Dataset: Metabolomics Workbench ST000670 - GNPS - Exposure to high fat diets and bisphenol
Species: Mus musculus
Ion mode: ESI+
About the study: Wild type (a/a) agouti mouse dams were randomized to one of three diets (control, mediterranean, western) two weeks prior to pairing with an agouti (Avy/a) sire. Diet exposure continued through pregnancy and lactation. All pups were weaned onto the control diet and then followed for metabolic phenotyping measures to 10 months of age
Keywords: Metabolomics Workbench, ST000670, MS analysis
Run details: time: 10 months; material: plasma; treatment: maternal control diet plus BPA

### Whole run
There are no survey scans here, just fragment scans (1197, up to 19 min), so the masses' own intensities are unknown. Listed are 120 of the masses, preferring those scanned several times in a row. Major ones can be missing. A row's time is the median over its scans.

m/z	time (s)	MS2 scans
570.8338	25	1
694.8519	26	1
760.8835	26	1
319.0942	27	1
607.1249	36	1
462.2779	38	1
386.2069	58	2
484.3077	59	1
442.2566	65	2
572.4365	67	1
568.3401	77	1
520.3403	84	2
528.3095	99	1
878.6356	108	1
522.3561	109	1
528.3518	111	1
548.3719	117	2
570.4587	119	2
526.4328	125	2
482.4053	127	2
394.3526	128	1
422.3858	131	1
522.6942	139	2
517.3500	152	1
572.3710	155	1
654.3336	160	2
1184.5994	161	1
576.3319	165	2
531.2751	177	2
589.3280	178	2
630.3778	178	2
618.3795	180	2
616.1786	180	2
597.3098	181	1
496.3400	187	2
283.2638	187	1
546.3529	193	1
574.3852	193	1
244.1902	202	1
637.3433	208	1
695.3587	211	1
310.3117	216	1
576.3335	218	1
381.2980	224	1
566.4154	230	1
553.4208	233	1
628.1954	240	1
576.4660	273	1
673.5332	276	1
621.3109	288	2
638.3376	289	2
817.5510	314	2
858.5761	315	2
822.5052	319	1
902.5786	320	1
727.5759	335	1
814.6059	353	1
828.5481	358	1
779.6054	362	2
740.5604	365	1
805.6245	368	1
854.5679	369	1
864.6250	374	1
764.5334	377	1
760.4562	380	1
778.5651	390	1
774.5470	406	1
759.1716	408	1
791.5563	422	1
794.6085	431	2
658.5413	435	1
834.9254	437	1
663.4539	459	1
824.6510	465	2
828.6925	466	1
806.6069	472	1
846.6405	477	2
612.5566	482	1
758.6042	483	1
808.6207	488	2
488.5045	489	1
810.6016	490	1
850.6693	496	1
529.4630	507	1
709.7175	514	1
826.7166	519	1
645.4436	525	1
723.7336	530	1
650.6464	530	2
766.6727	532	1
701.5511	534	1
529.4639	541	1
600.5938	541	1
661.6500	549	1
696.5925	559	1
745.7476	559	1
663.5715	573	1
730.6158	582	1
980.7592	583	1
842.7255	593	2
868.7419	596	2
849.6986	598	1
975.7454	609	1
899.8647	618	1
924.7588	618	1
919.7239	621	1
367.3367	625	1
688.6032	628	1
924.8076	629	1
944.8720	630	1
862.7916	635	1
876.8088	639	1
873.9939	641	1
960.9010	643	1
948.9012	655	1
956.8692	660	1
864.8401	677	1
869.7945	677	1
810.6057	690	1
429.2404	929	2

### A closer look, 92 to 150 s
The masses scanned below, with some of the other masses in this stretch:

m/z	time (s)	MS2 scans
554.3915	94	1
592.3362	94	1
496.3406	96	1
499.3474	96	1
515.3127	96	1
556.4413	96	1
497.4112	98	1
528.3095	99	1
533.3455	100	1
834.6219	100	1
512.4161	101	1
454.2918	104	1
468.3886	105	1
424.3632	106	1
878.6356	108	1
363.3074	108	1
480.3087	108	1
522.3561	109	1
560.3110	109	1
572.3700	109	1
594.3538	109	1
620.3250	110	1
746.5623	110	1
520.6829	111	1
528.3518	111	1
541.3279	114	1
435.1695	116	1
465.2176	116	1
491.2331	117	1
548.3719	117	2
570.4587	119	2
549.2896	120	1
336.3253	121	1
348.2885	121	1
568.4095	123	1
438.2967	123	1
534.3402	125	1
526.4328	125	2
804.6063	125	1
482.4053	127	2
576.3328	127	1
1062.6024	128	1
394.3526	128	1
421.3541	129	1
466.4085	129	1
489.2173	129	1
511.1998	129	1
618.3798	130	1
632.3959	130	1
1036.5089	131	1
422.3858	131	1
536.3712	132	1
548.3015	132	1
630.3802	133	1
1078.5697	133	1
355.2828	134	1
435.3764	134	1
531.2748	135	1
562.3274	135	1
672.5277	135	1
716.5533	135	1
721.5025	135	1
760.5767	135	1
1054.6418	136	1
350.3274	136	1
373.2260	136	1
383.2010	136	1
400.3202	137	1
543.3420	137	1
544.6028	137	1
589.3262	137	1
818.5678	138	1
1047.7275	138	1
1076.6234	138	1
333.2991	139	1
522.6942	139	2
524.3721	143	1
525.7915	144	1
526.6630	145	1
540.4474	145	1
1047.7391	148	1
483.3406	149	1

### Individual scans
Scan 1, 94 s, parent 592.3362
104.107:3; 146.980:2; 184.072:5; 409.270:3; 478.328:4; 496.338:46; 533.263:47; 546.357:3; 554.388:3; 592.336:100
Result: Likely formula C30H52NO7P ([M+Na]+, ion C30H52NNaO7P+).
Annotated peaks:
- m/z 104.107 C5H14NO+
- m/z 533.263 C27H43NaO7P+ loss of C3H9N
- m/z 592.336 C30H52NNaO7P+ (precursor)

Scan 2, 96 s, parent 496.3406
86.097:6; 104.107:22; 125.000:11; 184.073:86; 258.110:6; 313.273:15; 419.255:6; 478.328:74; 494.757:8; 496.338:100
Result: [M+H]+ of LPC 16:0, C24H50NO7P (rule-based lipid annotation).
Annotated peaks:
- m/z 86.097 C5H12N+
- m/z 104.107 C5H14NO+
- m/z 125.000 C2H6O4P+
- m/z 184.073 C5H15NO4P+
- m/z 258.110 C8H21NO6P+
- m/z 313.273 C19H37O3+
- m/z 419.255 C21H40O6P+
- m/z 478.328 C24H49NO6P+ loss of H2O
- m/z 496.338 C24H51NO7P+ (precursor)

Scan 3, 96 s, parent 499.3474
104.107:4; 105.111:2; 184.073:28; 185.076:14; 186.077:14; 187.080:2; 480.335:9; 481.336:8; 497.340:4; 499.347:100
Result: Candidate ion formulas, none certain: C23H52N2O7P+ 0.11. Mass differences fit H2O to 481.336. Small ions: 104.107 C5H14NO+.

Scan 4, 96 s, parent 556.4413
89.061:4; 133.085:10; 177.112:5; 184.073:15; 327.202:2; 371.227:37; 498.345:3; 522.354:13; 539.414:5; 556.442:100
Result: Mass differences fit NH3 to 539.414. Small ions: 89.061 C4H9O2+.

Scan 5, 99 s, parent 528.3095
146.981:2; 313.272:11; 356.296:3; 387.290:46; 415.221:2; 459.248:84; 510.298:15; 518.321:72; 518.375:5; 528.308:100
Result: Likely formula C27H46NO7P ([M+H]+, ion C27H47NO7P+). Likely class: Glycerophospholipids.
Annotated peaks:
- m/z 313.272 C19H37O3+
- m/z 387.290 C25H39O3+
- m/z 459.248 C23H40O7P+ loss of C4H7N
- m/z 510.298 C27H45NO6P+ loss of H2O
- m/z 528.308 C27H47NO7P+ (precursor)

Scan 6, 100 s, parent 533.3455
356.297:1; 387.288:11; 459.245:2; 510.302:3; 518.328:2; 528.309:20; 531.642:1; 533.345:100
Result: Composition C26H54KO8+; not identified further. This ion alone may not settle the call.

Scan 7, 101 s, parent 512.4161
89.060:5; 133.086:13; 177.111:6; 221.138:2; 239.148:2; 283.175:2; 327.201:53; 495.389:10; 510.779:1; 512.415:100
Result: Likely formula C26H54O8 ([M+NH4]+, ion C26H58NO8+). Likely class: Organooxygen compounds.
Chance of each structure for C26H54O8 [M+NH4]+:
- Dodecylheptaglycol, CCCCCCCCCCCCOCCOCCOCCOCCOCCOCCOCCO: 18%
- CCCCCCCCCCC(C)OCCOCCOCCOCCOCCOCCOCCO (in silico): 7%
- CCCCCCCC(CCCC)OCCOCCOCCOCCOCCOCCOCCO: 6%
- other: 69%
Annotated peaks:
- m/z 89.060 C4H9O2+
- m/z 133.086 C6H13O3+
- m/z 177.111 C8H17O4+
- m/z 327.201 C14H31O8+
- m/z 495.389 C26H55O8+ loss of NH3
- m/z 512.415 C26H58NO8+ (precursor)

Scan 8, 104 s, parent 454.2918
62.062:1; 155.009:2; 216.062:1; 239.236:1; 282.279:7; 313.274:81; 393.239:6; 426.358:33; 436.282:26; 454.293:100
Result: Lipid: LPE 16:0 (C21H44NO7P, [M+H]+).
Annotated peaks:
- m/z 282.279 C18H36NO+
- m/z 313.274 C19H37O3+
- m/z 393.239 C19H38O6P+ loss of C2H7NO
- m/z 436.282 C21H43NO6P+ loss of H2O
- m/z 454.293 C21H45NO7P+ (precursor)

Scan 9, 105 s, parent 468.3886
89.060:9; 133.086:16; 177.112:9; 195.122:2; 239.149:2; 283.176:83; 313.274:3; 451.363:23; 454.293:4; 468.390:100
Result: Likely formula C24H50O7 ([M+NH4]+, ion C24H54NO7+). Likely class: Organooxygen compounds.
Chance of each structure for C24H50O7 [M+NH4]+:
- Hexaethylene glycol monododecyl ether, CCCCCCCCCCCCOCCOCCOCCOCCOCCOCCO: 45%
- CCCCCCCCCCC(C)OCCOCCOCCOCCOCCOCCO (in silico): 4%
- CCCCCCCC(CCCC)OCCOCCOCCOCCOCCOCCO: 3%
- other: 48%
Annotated peaks:
- m/z 283.176 C12H27O7+
- m/z 451.363 C24H51O7+ loss of NH3
- m/z 468.390 C24H54NO7+ (precursor)

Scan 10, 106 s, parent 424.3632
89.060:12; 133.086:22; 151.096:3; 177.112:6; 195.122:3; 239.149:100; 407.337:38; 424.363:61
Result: [M+NH4]+ of C22H46O6; probably Laureth-5, CCCCCCCCCCCCOCCOCCOCCOCCOCCO or a near isomer.
Annotated peaks:
- m/z 239.149 C10H23O6+
- m/z 407.337 C22H47O6+ loss of NH3
- m/z 424.363 C22H50NO6+ (precursor)

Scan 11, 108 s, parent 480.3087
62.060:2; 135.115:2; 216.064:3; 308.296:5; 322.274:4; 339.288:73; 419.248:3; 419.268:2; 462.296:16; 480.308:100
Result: Lipid: LPE 18:1 (C23H46NO7P, [M+H]+). The chain is known only by its carbons and double bonds.
Annotated peaks:
- m/z 308.296 C20H38NO+
- m/z 322.274 C20H36NO2+
- m/z 339.288 C21H39O3+
- m/z 462.296 C23H45NO6P+ loss of H2O
- m/z 480.308 C23H47NO7P+ (precursor)

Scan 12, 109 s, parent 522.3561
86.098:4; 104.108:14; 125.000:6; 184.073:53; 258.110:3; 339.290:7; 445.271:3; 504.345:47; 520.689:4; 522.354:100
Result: [M+H]+ of LPC 18:1, C26H52NO7P (rule-based lipid annotation). Double-bond position and branching are not determined.
Annotated peaks:
- m/z 86.098 C5H12N+
- m/z 104.108 C5H14NO+
- m/z 125.000 C2H6O4P+
- m/z 184.073 C5H15NO4P+
- m/z 258.110 C8H21NO6P+
- m/z 339.290 C21H39O3+
- m/z 445.271 C23H42O6P+
- m/z 504.345 C26H51NO6P+ loss of H2O
- m/z 522.354 C26H53NO7P+ (precursor)

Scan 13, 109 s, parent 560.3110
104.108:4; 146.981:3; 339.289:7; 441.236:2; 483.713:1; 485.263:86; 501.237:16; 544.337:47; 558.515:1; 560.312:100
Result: Comes out with scan 12, and together they fit one molecule, C26H52NO7P, as [M+H]+ there and [M+K]+ here. Likely the lipid LPC 18:1 (C26H52NO7P, [M+K]+). This scan alone may not settle the call.
Annotated peaks:
- m/z 104.108 C5H14NO+
- m/z 339.289 C21H39O3+
- m/z 501.237 C23H43KO7P+ loss of C3H9N
- m/z 560.312 C26H52KNO7P+ (precursor)

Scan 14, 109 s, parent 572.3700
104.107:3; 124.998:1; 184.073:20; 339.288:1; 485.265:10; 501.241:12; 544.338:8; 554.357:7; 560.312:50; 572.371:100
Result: Level 3: LPC 22:4 | C30H54NO7P | [M+H]+. The chain is known only by its carbons and double bonds.
Annotated peaks:
- m/z 104.107 C5H14NO+
- m/z 184.073 C5H15NO4P+
- m/z 485.265 C25H42O7P+ loss of C5H13N
- m/z 544.338 C28H51NO7P+ loss of C2H4
- m/z 554.357 C30H53NO6P+ loss of H2O
- m/z 572.371 C30H55NO7P+ (precursor)

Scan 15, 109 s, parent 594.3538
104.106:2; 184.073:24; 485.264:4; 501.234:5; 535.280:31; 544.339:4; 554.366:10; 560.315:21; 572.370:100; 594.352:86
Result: Appears at about the same time as scan 14, and together they fit one molecule, C30H54NO7P, as [M+H]+ there and [M+Na]+ here. So this ion is probably C30H54NNaO7P+.

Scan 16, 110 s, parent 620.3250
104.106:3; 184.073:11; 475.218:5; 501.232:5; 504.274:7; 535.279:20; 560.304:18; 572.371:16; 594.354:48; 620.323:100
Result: Mass differences fit C2H4O2 to 560.304. Small ions: 104.106 C5H14NO+.

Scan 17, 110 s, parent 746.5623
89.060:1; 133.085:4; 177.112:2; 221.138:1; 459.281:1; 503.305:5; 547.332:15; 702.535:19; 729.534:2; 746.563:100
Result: Tentative composition C37H80NO13+. This spectrum alone may not be enough to confirm it.
Chance of each structure for C37H76O13 [M+NH4]+:
- CCCCCCCCCCCCCOCCOCCOCCOCCOCCOCCOCCOCCOCCOCCOCCOCCO: 14%
- other: 86%
Annotated peaks:
- m/z 89.060 C4H9O2+
- m/z 133.085 C6H13O3+
- m/z 177.112 C8H17O4+
- m/z 221.138 C10H21O5+
- m/z 503.305 C22H47O12+
- m/z 547.332 C24H51O13+
- m/z 729.534 C37H77O13+ loss of NH3
- m/z 746.563 C37H80NO13+ (precursor)

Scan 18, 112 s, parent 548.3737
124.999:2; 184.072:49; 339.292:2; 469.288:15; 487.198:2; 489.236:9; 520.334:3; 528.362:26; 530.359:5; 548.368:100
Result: Level 3: LPC 20:2 | C28H54NO7P | [M+H]+. The chain is known only by its carbons and double bonds.
Annotated peaks:
- m/z 124.999 C2H6O4P+
- m/z 184.072 C5H15NO4P+
- m/z 530.359 C28H53NO6P+ loss of H2O
- m/z 548.368 C28H55NO7P+ (precursor)

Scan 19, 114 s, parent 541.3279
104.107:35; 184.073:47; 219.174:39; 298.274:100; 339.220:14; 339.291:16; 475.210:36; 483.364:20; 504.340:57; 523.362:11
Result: Small ions: 104.107 C5H14NO+. Possible markers: 104.107 (choline).

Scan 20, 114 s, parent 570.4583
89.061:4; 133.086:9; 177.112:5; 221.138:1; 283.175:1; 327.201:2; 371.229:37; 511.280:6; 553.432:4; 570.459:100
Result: Likely formula C29H60O9 ([M+NH4]+, ion C29H64NO9+).
Chance of each structure for C29H60O9 [M+NH4]+:
- CCCCCCCCCCCC(C)OCCOCCOCCOCCOCCOCCOCCOCCO: 23%
- CCCCCCCCCCCCCOCCOCCOCCOCCOCCOCCOCCOCCO: 6%
- CCCCCCC(CCCCCC)OCCOCCOCCOCCOCCOCCOCCOCCO (in silico): 3%
- other: 68%
Annotated peaks:
- m/z 89.061 C4H9O2+
- m/z 133.086 C6H13O3+
- m/z 177.112 C8H17O4+
- m/z 327.201 C14H31O8+
- m/z 371.229 C16H35O9+
- m/z 553.432 C29H61O9+ loss of NH3
- m/z 570.459 C29H64NO9+ (precursor)

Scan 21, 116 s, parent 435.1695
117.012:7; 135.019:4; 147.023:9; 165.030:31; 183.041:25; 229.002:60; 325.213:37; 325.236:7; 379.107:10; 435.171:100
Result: Likely formula C19H32O7P2 ([M+H]+, ion C19H33O7P2+).
Chance of each structure for C19H32O7P2 [M+H]+:
- CC(C)(C)c1ccc(OP2OCC(CO)(COP(O)O)CO2)c(C(C)(C)C)c1 (in silico): 18%
- other: 82%
Annotated peaks:
- m/z 135.019 C4H8O3P+
- m/z 165.030 C5H10O4P+
- m/z 229.002 C5H11O6P2+
- m/z 325.236 C19H33O4+
- m/z 379.107 C15H25O7P2+ loss of C4H8
- m/z 435.171 C19H33O7P2+ (precursor)

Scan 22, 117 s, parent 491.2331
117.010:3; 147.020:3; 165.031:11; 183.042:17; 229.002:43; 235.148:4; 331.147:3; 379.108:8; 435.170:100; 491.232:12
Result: Tentative composition C23H41O7P2+.
Annotated peaks:
- m/z 165.031 C5H10O4P+
- m/z 229.002 C5H11O6P2+
- m/z 379.108 C15H25O7P2+
- m/z 435.170 C19H33O7P2+ loss of C4H8
- m/z 491.232 C23H41O7P2+ (precursor)

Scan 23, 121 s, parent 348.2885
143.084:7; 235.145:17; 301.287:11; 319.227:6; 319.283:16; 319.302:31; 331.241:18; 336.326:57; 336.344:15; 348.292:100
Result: Tentative composition C22H38NO2+. This scan alone may not settle the call. Much of the strong signal is not assigned to this ion.

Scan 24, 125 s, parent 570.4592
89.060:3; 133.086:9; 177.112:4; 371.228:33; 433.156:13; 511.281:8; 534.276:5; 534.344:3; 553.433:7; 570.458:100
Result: Likely formula C29H60O9 ([M+NH4]+, ion C29H64NO9+).
Chance of each structure for C29H60O9 [M+NH4]+:
- CCCCCCCCCCCC(C)OCCOCCOCCOCCOCCOCCOCCOCCO: 23%
- CCCCCCCCCCCCCOCCOCCOCCOCCOCCOCCOCCOCCO: 6%
- CCCCCCC(CCCCCC)OCCOCCOCCOCCOCCOCCOCCOCCO (in silico): 3%
- other: 68%
Annotated peaks:
- m/z 89.060 C4H9O2+
- m/z 133.086 C6H13O3+
- m/z 177.112 C8H17O4+
- m/z 371.228 C16H35O9+
- m/z 553.433 C29H61O9+ loss of NH3
- m/z 570.458 C29H64NO9+ (precursor)

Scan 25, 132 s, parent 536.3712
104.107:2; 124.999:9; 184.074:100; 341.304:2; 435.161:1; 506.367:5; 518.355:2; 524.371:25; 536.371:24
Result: Tentatively the lipid LPC 19:1 (C27H54NO7P, [M+H]+).
Annotated peaks:
- m/z 124.999 C2H6O4P+
- m/z 184.074 C5H15NO4P+
- m/z 536.371 C27H55NO7P+ (precursor)

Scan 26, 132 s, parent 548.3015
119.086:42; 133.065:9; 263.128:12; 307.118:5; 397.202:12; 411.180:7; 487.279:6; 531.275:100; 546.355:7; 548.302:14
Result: Likely formula C33H38O6 ([M+NH4]+, ion C33H42NO6+).
Annotated peaks:
- m/z 119.086 C9H11+
- m/z 133.065 C9H9O+
- m/z 263.128 C15H19O4+
- m/z 307.118 C16H19O6+
- m/z 397.202 C24H29O5+
- m/z 411.180 C24H27O6+
- m/z 531.275 C33H39O6+ loss of NH3
- m/z 548.302 C33H42NO6+ (precursor)

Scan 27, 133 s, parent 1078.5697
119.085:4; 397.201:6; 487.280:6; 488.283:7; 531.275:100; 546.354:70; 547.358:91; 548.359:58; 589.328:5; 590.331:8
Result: Appears at about the same time as scan 26, and the two masses fit one molecule, C33H38O6, as [M+NH4]+ there and [2M+NH4]+ here. That would make the ion C66H80NO12+.

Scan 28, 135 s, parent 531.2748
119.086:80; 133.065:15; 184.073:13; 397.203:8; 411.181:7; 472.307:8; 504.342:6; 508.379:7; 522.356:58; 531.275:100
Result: Appears at about the same time as scan 26, and the two masses fit one molecule, C33H38O6, as [M+NH4]+ there and [M+H]+ here. So this ion is probably C33H39O6+.
Annotated peaks:
- m/z 119.086 C9H11+
- m/z 133.065 C9H9O+
- m/z 397.203 C24H29O5+
- m/z 411.181 C24H27O6+
- m/z 531.275 C33H39O6+ (precursor)

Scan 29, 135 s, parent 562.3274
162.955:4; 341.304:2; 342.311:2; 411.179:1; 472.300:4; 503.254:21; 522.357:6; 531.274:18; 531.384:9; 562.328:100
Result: Tentatively the lipid LPC 18:0 or its isomer PC O-18:0 (C26H54NO7P, [M+K]+). This ion alone may not settle the call.
Annotated peaks:
- m/z 162.955 C2H5KO4P+
- m/z 341.304 C21H41O3+
- m/z 503.254 C23H45KO7P+ loss of C3H9N
- m/z 522.357 C26H53NO7P+ loss of HK
- m/z 562.328 C26H54KNO7P+ (precursor)

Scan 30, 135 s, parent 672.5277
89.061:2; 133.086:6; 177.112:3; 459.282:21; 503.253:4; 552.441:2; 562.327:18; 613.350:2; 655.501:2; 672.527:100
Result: Likely formula C34H70O11 ([M+NH4]+, ion C34H74NO11+).
Chance of each structure for C34H70O11 [M+NH4]+:
- CCCCCCCCCCCCCCOCCOCCOCCOCCOCCOCCOCCOCCOCCOCCO: 35%
- CCCCCCCCCCCCC(C)OCCOCCOCCOCCOCCOCCOCCOCCOCCOCCO (in silico): 5%
- other: 60%
Annotated peaks:
- m/z 89.061 C4H9O2+
- m/z 133.086 C6H13O3+
- m/z 177.112 C8H17O4+
- m/z 459.282 C20H43O11+
- m/z 655.501 C34H71O11+ loss of NH3
- m/z 672.527 C34H74NO11+ (precursor)

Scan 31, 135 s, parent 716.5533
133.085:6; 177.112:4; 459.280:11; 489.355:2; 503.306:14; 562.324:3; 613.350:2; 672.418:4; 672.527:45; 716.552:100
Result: Tentative composition C36H78NO12+.

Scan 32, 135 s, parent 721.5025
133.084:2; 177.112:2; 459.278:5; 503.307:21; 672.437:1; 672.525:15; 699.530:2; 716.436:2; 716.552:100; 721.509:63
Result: Tentative composition C36H74NaO12+. This ion alone may not settle the call. Much of the strong signal is not assigned to this ion.

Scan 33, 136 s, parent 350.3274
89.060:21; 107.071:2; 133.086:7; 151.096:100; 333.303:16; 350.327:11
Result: [M+NH4]+ of C19H40O4; a weak lead is 2-[2-(2-tridecoxyethoxy)ethoxy]ethanol, CCCCCCCCCCCCCOCCOCCOCCO or something close to it.
Annotated peaks:
- m/z 151.096 C6H15O4+
- m/z 333.303 C19H41O4+ loss of NH3
- m/z 350.327 C19H44NO4+ (precursor)

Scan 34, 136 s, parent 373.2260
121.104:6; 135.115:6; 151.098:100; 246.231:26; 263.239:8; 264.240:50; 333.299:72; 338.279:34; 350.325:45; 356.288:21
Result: Not annotated.

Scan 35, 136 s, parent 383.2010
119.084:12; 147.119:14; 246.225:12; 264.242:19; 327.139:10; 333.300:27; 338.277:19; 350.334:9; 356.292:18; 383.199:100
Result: Mass differences fit C4H8 to 327.139.

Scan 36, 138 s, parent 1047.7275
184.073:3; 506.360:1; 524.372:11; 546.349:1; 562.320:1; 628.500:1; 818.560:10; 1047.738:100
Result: Comes out with scan 29, and the two masses fit one molecule, C26H54NO7P, as [M+K]+ there and [2M+H]+ here. So this ion is probably C52H109N2O14P2+.

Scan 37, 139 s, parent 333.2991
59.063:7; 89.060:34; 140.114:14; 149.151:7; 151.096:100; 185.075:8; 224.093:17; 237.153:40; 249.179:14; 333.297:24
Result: Comes out with scan 33, and the two masses fit one molecule, C19H40O4, as [M+NH4]+ there and [M+H]+ here. That would make the ion C19H41O4+.
Annotated peaks:
- m/z 151.096 C6H15O4+
- m/z 333.297 C19H41O4+ (precursor)

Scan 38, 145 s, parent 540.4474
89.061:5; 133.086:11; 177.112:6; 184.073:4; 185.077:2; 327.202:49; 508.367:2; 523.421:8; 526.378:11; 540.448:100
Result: Likely formula C28H58O8 ([M+NH4]+, ion C28H62NO8+).
Chance of each structure for C28H58O8 [M+NH4]+:
- CCCCCCCCCCCCCCOCCOCCOCCOCCOCCOCCOCCO: 26%
- CCCCCCCCCCCCC(C)OCCOCCOCCOCCOCCOCCOCCO (in silico): 6%
- other: 68%
Annotated peaks:
- m/z 327.202 C14H31O8+
- m/z 523.421 C28H59O8+ loss of NH3
- m/z 540.448 C28H62NO8+ (precursor)

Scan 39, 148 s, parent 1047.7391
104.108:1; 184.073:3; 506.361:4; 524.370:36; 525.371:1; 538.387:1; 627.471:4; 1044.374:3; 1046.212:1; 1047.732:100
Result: Composition C52H109N2O14P2+; not identified further.

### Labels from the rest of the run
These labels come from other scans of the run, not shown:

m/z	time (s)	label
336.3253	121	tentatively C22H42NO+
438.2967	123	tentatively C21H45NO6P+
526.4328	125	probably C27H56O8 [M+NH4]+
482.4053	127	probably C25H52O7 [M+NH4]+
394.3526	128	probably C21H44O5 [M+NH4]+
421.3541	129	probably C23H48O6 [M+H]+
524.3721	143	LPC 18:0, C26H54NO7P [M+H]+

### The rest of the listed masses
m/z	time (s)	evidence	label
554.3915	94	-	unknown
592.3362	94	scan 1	probably C30H52NO7P [M+Na]+
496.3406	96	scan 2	LPC 16:0, C24H50NO7P [M+H]+
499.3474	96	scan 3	unknown
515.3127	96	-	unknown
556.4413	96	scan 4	unknown
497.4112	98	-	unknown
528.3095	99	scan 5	probably C27H46NO7P [M+H]+
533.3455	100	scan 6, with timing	probably [M+K]+ of the molecule that gives 512.4161 (C26H54O8)
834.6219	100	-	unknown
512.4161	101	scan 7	probably C26H54O8 [M+NH4]+
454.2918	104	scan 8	LPE 16:0, C21H44NO7P [M+H]+
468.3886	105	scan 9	probably C24H50O7 [M+NH4]+
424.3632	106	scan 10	likely Laureth-5 or an isomer, C22H46O6 [M+NH4]+, usually a lab contaminant
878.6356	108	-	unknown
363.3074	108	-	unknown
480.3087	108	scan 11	LPE 18:1, C23H46NO7P [M+H]+
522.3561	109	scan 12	LPC 18:1, C26H52NO7P [M+H]+
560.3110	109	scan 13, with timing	probably [M+K]+ of the molecule that gives 522.3561 (LPC 18:1)
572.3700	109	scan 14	LPC 22:4, C30H54NO7P [M+H]+
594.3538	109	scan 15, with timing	probably [M+Na]+ of the molecule that gives 572.3700 (LPC 22:4)
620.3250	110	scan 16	unknown
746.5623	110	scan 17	tentatively C37H80NO13+
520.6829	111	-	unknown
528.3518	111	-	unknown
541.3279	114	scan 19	unknown
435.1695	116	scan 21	probably C19H32O7P2 [M+H]+
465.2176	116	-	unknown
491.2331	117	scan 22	tentatively C23H41O7P2+
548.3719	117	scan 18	LPC 20:2, C28H54NO7P [M+H]+
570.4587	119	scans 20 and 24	probably C29H60O9 [M+NH4]+
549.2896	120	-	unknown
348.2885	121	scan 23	tentatively C22H38NO2+ (the spectrum may be mixed)
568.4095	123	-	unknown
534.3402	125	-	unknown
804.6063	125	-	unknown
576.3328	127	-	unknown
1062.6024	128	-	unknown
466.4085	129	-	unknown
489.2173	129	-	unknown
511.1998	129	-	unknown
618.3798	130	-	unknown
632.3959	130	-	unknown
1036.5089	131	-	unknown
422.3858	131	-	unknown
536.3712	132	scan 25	tentatively LPC 19:1, C27H54NO7P [M+H]+
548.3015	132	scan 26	probably C33H38O6 [M+NH4]+
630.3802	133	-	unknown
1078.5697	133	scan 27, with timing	probably [2M+NH4]+ of the molecule that gives 548.3015 (C33H38O6)
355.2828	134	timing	probably [M+Na]+ of the molecule that gives 350.3274 (tentatively 2-[2-(2-tridecoxyethoxy)ethoxy]ethanol or an isomer), usually a lab contaminant
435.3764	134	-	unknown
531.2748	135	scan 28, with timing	probably [M+H]+ of the molecule that gives 548.3015 (C33H38O6)
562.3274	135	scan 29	tentatively LPC 18:0 or its isomer PC O-18:0, C26H54NO7P [M+K]+
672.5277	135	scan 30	probably C34H70O11 [M+NH4]+
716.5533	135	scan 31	tentatively C36H78NO12+
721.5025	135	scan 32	tentatively C36H74NaO12+ (the spectrum may be mixed)
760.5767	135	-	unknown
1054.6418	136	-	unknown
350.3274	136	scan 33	tentatively 2-[2-(2-tridecoxyethoxy)ethoxy]ethanol or an isomer, C19H40O4 [M+NH4]+, usually a lab contaminant
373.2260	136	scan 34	unknown
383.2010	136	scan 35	unknown
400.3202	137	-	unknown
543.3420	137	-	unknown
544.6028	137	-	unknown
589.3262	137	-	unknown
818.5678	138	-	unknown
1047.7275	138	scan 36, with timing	probably [2M+H]+ of the molecule that gives 562.3274 (tentatively LPC 18:0 or its isomer PC O-18:0)
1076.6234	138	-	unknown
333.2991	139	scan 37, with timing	probably [M+H]+ of the molecule that gives 350.3274 (tentatively 2-[2-(2-tridecoxyethoxy)ethoxy]ethanol or an isomer), usually a lab contaminant
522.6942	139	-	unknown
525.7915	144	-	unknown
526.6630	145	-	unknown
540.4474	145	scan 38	probably C28H58O8 [M+NH4]+
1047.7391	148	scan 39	probably C52H109N2O14P2+
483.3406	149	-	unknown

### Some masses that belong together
- At 101 s, 2 masses probably come from one molecule, C26H54O8: 512.4161 [M+NH4]+ and 533.3455 [M+K]+.
- At 109 s, 2 masses probably come from one molecule, LPC 18:1 (C26H52NO7P): 522.3561 [M+H]+ and 560.3110 [M+K]+.
- At 109 s, 2 masses probably come from one molecule, LPC 22:4 (C30H54NO7P): 572.3700 [M+H]+ and 594.3538 [M+Na]+.
- At 132 s, 3 masses probably come from one molecule, C33H38O6: 548.3015 [M+NH4]+, 531.2748 [M+H]+ and 1078.5697 [2M+NH4]+.
- At 135 s, 2 masses probably come from one molecule, tentatively LPC 18:0 or its isomer PC O-18:0 (C26H54NO7P): 562.3274 [M+K]+ and 1047.7275 [2M+H]+.
- At 136 s, 3 masses probably come from one molecule, tentatively 2-[2-(2-tridecoxyethoxy)ethoxy]ethanol or an isomer (C19H40O4), usually a lab contaminant: 350.3274 [M+NH4]+, 333.2991 [M+H]+ and 355.2828 [M+Na]+.